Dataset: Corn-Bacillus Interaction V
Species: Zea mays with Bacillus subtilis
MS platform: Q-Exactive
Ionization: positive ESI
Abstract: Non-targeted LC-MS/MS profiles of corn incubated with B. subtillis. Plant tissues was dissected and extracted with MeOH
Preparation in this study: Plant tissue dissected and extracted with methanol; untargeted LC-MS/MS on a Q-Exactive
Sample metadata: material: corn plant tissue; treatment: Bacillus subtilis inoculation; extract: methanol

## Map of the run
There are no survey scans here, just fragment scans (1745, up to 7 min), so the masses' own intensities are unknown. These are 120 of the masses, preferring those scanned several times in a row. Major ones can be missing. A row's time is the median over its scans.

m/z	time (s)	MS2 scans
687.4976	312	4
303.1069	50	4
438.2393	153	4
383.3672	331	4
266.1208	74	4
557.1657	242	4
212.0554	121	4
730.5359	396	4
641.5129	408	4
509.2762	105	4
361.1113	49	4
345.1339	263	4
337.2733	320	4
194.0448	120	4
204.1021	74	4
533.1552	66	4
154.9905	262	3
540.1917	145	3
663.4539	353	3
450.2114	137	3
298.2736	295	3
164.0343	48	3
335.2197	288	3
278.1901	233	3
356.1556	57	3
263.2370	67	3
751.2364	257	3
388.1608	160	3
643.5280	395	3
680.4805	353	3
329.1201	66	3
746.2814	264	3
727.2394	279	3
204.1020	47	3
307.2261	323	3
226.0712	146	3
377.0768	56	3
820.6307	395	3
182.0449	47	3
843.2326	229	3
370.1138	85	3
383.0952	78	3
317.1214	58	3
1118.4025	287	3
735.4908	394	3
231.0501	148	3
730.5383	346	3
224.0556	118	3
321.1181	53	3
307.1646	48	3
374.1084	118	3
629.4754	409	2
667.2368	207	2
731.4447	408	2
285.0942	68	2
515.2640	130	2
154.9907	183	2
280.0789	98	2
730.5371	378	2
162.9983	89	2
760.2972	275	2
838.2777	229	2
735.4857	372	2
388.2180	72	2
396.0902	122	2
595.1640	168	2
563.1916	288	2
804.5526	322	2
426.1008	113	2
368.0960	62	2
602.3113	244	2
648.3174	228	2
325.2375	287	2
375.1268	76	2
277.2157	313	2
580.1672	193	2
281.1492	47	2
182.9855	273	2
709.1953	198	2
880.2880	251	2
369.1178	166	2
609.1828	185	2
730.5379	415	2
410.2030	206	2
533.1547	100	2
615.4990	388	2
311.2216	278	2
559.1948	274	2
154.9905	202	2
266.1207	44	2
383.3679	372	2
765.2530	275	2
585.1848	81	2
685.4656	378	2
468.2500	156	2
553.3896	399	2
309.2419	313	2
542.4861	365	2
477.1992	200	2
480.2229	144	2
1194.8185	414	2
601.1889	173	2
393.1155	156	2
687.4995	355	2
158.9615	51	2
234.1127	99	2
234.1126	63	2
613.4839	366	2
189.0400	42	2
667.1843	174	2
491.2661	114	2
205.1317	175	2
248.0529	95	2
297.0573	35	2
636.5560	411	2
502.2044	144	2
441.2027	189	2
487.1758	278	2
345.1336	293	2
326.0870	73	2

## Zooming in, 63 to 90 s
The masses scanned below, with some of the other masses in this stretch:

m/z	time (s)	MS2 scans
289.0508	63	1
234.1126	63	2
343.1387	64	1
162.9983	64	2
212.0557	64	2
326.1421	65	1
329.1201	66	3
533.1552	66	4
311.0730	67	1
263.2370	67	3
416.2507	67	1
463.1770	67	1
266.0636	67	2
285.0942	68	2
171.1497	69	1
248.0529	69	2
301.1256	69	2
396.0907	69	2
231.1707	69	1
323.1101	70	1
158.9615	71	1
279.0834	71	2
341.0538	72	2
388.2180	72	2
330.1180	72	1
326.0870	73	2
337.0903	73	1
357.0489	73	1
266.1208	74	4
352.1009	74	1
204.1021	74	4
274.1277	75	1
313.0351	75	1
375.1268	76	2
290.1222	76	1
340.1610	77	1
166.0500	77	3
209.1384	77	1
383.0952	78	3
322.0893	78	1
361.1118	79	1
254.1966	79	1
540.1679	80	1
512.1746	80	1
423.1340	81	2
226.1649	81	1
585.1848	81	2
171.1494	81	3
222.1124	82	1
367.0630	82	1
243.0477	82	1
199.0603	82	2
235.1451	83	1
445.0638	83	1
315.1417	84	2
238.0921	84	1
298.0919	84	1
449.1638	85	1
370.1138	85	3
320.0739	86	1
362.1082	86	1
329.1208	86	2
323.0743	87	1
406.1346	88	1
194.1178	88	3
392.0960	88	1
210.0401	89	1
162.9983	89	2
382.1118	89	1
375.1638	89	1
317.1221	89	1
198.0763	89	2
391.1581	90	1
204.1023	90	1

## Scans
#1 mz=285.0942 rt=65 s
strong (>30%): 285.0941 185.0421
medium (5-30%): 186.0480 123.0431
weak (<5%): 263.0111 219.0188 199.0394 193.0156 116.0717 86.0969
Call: C11H18NaO7+; most likely C11H18O7 as [M+Na]+. No structure assigned. This scan alone may not settle the call.

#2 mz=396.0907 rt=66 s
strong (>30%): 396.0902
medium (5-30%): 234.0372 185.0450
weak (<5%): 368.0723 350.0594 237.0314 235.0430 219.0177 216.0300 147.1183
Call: Ion formula probably C15H19NNaO10+.
Structure candidates for C15H19NO10 [M+Na]+, most likely first: 19% DIMBOA + O-Hex, COc1ccc2c(c1)OC(OC1OC(CO)C(O)C(O)C1O)C(=O)N2O; 4% COC(=O)CC(C=CC(=O)O)=C(C#N)OC1OC(CO)C(O)C(O)C1O; 77% something else

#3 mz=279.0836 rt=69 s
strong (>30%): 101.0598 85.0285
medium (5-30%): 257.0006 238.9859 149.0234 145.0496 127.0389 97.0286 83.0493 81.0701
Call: Small ions: 101.0598 C5H9O2+, 97.0286 C5H5O2+, 85.0285 C4H5O2+, 83.0493 C5H7O+, 81.0701 C6H9+.

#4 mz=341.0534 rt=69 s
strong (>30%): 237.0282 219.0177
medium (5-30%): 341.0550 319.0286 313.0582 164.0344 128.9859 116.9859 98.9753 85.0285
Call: Losses from the precursor: CO to 313.0582. Small ions: 85.0285 C4H5O2+.

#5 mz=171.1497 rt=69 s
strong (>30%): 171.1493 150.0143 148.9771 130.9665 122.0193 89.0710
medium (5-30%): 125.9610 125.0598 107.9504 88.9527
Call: Ion formula probably C9H19N2O+. This scan alone may not settle the call. Much of the strong signal is not assigned to this ion.

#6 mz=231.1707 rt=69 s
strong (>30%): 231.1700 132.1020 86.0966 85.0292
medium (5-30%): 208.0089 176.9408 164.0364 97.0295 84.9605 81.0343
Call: C11H23N2O3+; most likely C11H22N2O3 as [M+H]+. No structure assigned.

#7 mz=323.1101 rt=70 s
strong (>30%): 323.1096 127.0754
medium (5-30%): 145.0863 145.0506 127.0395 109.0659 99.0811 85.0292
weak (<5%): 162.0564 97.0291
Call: [M+Na]+ of C14H20O7; a weak lead is Salidroside, OCC1OC(OCCc2ccc(O)cc2)C(O)C(O)C1O or something close to it. This ion alone may not settle the call.

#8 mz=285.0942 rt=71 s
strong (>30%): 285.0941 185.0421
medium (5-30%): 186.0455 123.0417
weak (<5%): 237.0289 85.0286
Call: Ion formula probably C11H18NaO7+.
Structure candidates for C11H18O7 [M+Na]+, most likely first: 12% CC(C)=CC(=O)OC1OC(CO)C(O)C(O)C1O; 5% CC=C(C)C(=O)OC1OC(CO)C(O)C(O)C1O (in silico); 83% something else

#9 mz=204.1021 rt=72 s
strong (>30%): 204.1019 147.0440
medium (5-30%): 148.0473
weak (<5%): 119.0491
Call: The ion is C12H14NO2+.

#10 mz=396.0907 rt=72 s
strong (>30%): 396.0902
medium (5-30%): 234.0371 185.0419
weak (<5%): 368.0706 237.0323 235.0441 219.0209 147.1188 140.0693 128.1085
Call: Ion formula probably C15H19NNaO10+. This scan alone may not settle the call.
Structure candidates for C15H19NO10 [M+Na]+, most likely first: 19% DIMBOA + O-Hex, COc1ccc2c(c1)OC(OC1OC(CO)C(O)C(O)C1O)C(=O)N2O; 81% something else

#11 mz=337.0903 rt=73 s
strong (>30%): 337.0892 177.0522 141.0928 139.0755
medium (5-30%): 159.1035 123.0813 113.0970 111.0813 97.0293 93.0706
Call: C14H18NaO8+; most likely C14H18O8 as [M+Na]+. No structure assigned.

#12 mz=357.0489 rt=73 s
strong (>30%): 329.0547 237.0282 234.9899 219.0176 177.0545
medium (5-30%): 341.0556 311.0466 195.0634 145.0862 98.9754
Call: Candidate ion formulas, none certain: C12H13N4O7S+, score 0.11. Losses from the precursor: CO to 329.0547. Small ions: 145.0862 C7H13O3+.

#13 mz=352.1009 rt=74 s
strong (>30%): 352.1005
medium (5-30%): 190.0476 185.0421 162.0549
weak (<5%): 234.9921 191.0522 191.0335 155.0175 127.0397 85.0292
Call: Ion formula probably C14H19NNaO8+.

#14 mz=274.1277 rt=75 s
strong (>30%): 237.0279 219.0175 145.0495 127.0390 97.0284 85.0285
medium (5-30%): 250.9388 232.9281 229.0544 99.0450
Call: [M+NH4]+ of C12H16O6; a weak lead is phenylglucoside, OCC1OC(Oc2ccccc2)C(O)C(O)C1O or something close to it.

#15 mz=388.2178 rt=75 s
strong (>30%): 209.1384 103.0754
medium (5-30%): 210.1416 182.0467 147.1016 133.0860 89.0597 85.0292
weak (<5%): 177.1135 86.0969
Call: C15H34NO10+; most likely C15H30O10 as [M+NH4]+. No structure assigned. Likely class: Organooxygen compounds.
Structure candidates for C15H30O10 [M+NH4]+, most likely first: 22% COCCOCCOCCOCCOC1OC(CO)C(O)C(O)C1O (in silico); 78% something else

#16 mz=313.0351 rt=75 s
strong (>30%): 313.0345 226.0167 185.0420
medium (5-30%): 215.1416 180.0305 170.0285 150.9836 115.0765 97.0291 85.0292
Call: C11H14NaO7S+; most likely C11H14O7S as [M+Na]+. No structure assigned.

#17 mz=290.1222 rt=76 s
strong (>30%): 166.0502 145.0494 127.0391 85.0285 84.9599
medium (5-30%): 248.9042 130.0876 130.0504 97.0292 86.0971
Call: [M+NH4]+ of C12H16O7; a weak lead is Arbutin, OCC1OC(Oc2ccc(O)cc2)C(O)C(O)C1O or something close to it. Likely class: Organooxygen compounds.
Structure candidates for C12H16O7 [M+NH4]+, most likely first: 46% Arbutin, OCC1OC(Oc2ccc(O)cc2)C(O)C(O)C1O; 7% Pyrocatechol monoglucoside, OCC1OC(Oc2ccccc2O)C(O)C(O)C1O; 3% 6-(hydroxymethyl)-3-(2-hydroxyphenoxy)oxane-2,4,5-triol, OCC1OC(O)C(Oc2ccccc2O)C(O)C1O; 44% something else

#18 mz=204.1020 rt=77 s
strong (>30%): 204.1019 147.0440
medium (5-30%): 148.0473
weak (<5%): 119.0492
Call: The ion is C12H14NO2+.

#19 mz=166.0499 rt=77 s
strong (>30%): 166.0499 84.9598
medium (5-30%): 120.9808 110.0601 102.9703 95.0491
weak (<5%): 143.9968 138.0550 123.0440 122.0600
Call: Probably not a sample metabolite as such: calcium adduct ion, CaC2H12N3O3+.

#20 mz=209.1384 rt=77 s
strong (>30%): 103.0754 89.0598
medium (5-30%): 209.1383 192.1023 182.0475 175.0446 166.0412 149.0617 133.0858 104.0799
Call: Tentatively COCCOCCOCCOCCO (C9H20O5, [M+H]+). Likely class: Organooxygen compounds.
Structure candidates for C9H20O5 [M+H]+, most likely first: 52% COCCOCCOCCOCCO; 48% something else

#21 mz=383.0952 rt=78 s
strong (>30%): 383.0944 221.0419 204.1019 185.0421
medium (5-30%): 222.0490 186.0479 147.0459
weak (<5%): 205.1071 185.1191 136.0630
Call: C15H20NaO10+; most likely C15H20O10 as [M+Na]+. No structure assigned.
Structure candidates for C15H20O10 [M+Na]+, most likely first: 7% Benzoic acid + 1O, 2MeO, O-Hex, COc1cc(C(=O)OC2OC(CO)C(O)C(O)C2O)cc(OC)c1O; 6% Glucosyringic acid, COc1cc(C(=O)O)cc(OC)c1OC1OC(CO)C(O)C(O)C1O; 87% something else

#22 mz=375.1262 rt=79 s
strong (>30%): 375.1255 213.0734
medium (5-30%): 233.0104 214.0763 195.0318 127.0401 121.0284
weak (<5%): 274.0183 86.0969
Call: C14H24NaO10+; most likely C14H24O10 as [M+Na]+. No structure assigned. This scan alone may not settle the call.

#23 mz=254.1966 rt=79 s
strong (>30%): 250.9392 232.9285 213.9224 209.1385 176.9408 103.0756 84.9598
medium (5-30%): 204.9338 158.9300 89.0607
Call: Ion formula probably C11H28NO5+. This scan alone may not settle the call. Much of the strong signal is not assigned to this ion.

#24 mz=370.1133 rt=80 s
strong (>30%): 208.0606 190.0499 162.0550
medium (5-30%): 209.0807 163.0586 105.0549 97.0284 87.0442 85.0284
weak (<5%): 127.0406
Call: C16H20NO9+; most likely C16H19NO9 as [M+H]+. No structure assigned. Likely class: Indoles and derivatives.
Structure candidates for C16H19NO9 [M+H]+, most likely first: 15% 7-hydroxy-2-oxindole-3-acetic acid beta-glucoside, O=C(O)CC1C(=O)Nc2c(OC3OC(CO)C(O)C(O)C3O)cccc21; 85% something else

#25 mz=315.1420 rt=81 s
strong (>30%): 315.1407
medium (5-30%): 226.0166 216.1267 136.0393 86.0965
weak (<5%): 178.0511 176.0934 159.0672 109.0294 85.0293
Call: Small ions: 86.0965 C5H12N+.

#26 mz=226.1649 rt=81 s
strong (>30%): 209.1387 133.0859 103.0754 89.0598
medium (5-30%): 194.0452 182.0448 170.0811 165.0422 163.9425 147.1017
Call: Elutes with scan 20, and together they fit one molecule, C9H20O5, as [M+H]+ there and [M+NH4]+ here. Tentatively COCCOCCOCCOCCO (C9H20O5, [M+NH4]+). Likely class: Organooxygen compounds.
Structure candidates for C9H20O5 [M+NH4]+, most likely first: 63% COCCOCCOCCOCCO; 37% something else

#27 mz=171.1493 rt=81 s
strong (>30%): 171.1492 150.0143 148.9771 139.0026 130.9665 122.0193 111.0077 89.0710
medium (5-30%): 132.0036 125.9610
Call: Ion formula probably C9H19N2O+. This scan alone may not settle the call. Much of the strong signal is not assigned to this ion.

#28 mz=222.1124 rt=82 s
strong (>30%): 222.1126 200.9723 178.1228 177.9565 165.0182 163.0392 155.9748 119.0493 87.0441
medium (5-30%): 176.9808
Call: Ion formula probably C12H16NO3+. Much of the strong signal is not assigned to this ion.

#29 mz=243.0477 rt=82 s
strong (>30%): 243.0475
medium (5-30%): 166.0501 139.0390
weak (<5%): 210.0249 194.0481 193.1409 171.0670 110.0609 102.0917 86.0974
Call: Unknown.

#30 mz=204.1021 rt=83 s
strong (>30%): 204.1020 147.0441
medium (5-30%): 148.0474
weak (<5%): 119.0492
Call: The ion is C12H14NO2+.

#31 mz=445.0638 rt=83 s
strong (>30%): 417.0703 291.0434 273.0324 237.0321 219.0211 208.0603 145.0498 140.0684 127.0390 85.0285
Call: Losses from the precursor: CO to 417.0703. Small ions: 127.0390 C6H7O3+, 85.0285 C4H5O2+.

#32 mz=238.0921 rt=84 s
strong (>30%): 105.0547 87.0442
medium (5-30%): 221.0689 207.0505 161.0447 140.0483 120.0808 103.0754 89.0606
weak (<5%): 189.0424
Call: Ion formula probably C8H16NO7+.

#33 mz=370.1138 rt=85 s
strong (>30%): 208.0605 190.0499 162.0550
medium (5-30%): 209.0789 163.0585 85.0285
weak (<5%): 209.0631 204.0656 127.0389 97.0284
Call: C16H20NO9+; most likely C16H19NO9 as [M+H]+. No structure assigned. Likely class: Indoles and derivatives.
Structure candidates for C16H19NO9 [M+H]+, most likely first: 15% 7-hydroxy-2-oxindole-3-acetic acid beta-glucoside, O=C(O)CC1C(=O)Nc2c(OC3OC(CO)C(O)C(O)C3O)cccc21; 85% something else

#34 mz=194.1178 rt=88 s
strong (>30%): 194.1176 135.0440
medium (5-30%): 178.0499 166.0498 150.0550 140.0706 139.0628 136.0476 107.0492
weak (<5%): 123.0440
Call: The ion is C11H16NO2+.

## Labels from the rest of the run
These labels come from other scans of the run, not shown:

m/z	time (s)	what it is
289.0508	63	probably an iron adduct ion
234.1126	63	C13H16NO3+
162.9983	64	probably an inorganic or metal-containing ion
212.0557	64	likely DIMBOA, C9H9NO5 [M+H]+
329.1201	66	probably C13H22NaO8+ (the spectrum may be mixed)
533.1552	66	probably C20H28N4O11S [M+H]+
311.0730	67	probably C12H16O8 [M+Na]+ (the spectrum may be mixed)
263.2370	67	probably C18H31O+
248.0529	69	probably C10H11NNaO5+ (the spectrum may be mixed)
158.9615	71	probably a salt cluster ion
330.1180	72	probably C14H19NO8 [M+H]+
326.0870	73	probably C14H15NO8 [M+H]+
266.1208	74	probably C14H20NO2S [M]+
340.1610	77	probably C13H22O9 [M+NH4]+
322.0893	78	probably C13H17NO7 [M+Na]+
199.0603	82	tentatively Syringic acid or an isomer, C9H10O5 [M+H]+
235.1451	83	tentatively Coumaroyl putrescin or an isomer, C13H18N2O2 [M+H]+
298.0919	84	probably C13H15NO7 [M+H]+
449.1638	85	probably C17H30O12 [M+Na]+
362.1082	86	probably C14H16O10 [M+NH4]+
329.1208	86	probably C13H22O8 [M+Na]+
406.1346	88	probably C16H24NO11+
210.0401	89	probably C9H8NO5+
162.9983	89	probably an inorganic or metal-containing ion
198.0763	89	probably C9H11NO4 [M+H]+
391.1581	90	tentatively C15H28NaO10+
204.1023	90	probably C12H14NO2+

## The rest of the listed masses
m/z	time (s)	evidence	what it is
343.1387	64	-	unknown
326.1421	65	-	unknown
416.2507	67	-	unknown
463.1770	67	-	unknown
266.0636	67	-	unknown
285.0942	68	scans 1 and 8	probably C11H18O7 [M+Na]+
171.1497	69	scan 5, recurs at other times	tentatively C9H19N2O+ (the spectrum may be mixed) (perhaps background, or a peak's tail)
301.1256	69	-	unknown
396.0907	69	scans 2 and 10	tentatively C15H19NNaO10+
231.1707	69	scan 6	probably C11H22N2O3 [M+H]+
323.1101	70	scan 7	tentatively Salidroside or an isomer, C14H20O7 [M+Na]+
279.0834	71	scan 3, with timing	probably [M+Na]+ of the molecule that gives 274.1277 (tentatively phenylglucoside or an isomer)
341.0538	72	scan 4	unknown
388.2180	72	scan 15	probably C15H30O10 [M+NH4]+
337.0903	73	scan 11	probably C14H18O8 [M+Na]+
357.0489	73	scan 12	unknown
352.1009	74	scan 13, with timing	probably [M+Na]+ of the molecule that gives 330.1180 (C14H19NO8)
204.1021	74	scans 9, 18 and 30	C12H14NO2+
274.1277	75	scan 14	tentatively phenylglucoside or an isomer, C12H16O6 [M+NH4]+
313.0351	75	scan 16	probably C11H14O7S [M+Na]+
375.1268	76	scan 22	probably C14H24O10 [M+Na]+
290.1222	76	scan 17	tentatively Arbutin or an isomer, C12H16O7 [M+NH4]+
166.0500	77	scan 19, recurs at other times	probably a calcium adduct ion (perhaps background, or a peak's tail)
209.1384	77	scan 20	tentatively COCCOCCOCCOCCO, C9H20O5 [M+H]+, usually a lab contaminant
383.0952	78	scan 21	probably C15H20O10 [M+Na]+
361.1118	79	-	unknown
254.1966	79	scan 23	tentatively C11H28NO5+ (the spectrum may be mixed)
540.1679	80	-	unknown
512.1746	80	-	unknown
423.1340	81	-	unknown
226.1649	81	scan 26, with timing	probably [M+NH4]+ of the molecule that gives 209.1384 (tentatively COCCOCCOCCOCCO), usually a lab contaminant
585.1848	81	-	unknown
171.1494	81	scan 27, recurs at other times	tentatively C9H19N2O+ (the spectrum may be mixed) (perhaps background, or a peak's tail)
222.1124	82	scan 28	tentatively C12H16NO3+ (the spectrum may be mixed)
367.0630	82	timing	probably [M+Na]+ of the molecule that gives 362.1082 (C14H16O10)
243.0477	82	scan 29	unknown
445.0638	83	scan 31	unknown
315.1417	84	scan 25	unknown
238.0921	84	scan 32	tentatively C8H16NO7+
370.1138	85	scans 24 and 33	probably C16H19NO9 [M+H]+
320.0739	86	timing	probably [M+Na]+ of the molecule that gives 298.0919 (C13H15NO7)
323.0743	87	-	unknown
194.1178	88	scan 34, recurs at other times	C11H16NO2+ (perhaps background, or a peak's tail)
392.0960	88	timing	probably [M+Na]+ of the molecule that gives 370.1138 (C16H19NO9)
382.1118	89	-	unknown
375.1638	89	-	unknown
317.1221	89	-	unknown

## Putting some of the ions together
- At 72 s, 2 masses probably come from one molecule, C14H19NO8: 330.1180 [M+H]+ and 352.1009 [M+Na]+.
- At 75 s, 2 masses probably come from one molecule, tentatively phenylglucoside or an isomer (C12H16O6): 274.1277 [M+NH4]+ and 279.0834 [M+Na]+.
- At 77 s, 2 masses probably come from one molecule, tentatively COCCOCCOCCOCCO (C9H20O5), usually a lab contaminant: 209.1384 [M+H]+ and 226.1649 [M+NH4]+.
- At 84 s, 2 masses probably come from one molecule, C13H15NO7: 298.0919 [M+H]+ and 320.0739 [M+Na]+.
- At 85 s, 2 masses probably come from one molecule, C16H19NO9: 370.1138 [M+H]+ and 392.0960 [M+Na]+.
- At 86 s, 2 masses probably come from one molecule, C14H16O10: 362.1082 [M+NH4]+ and 367.0630 [M+Na]+.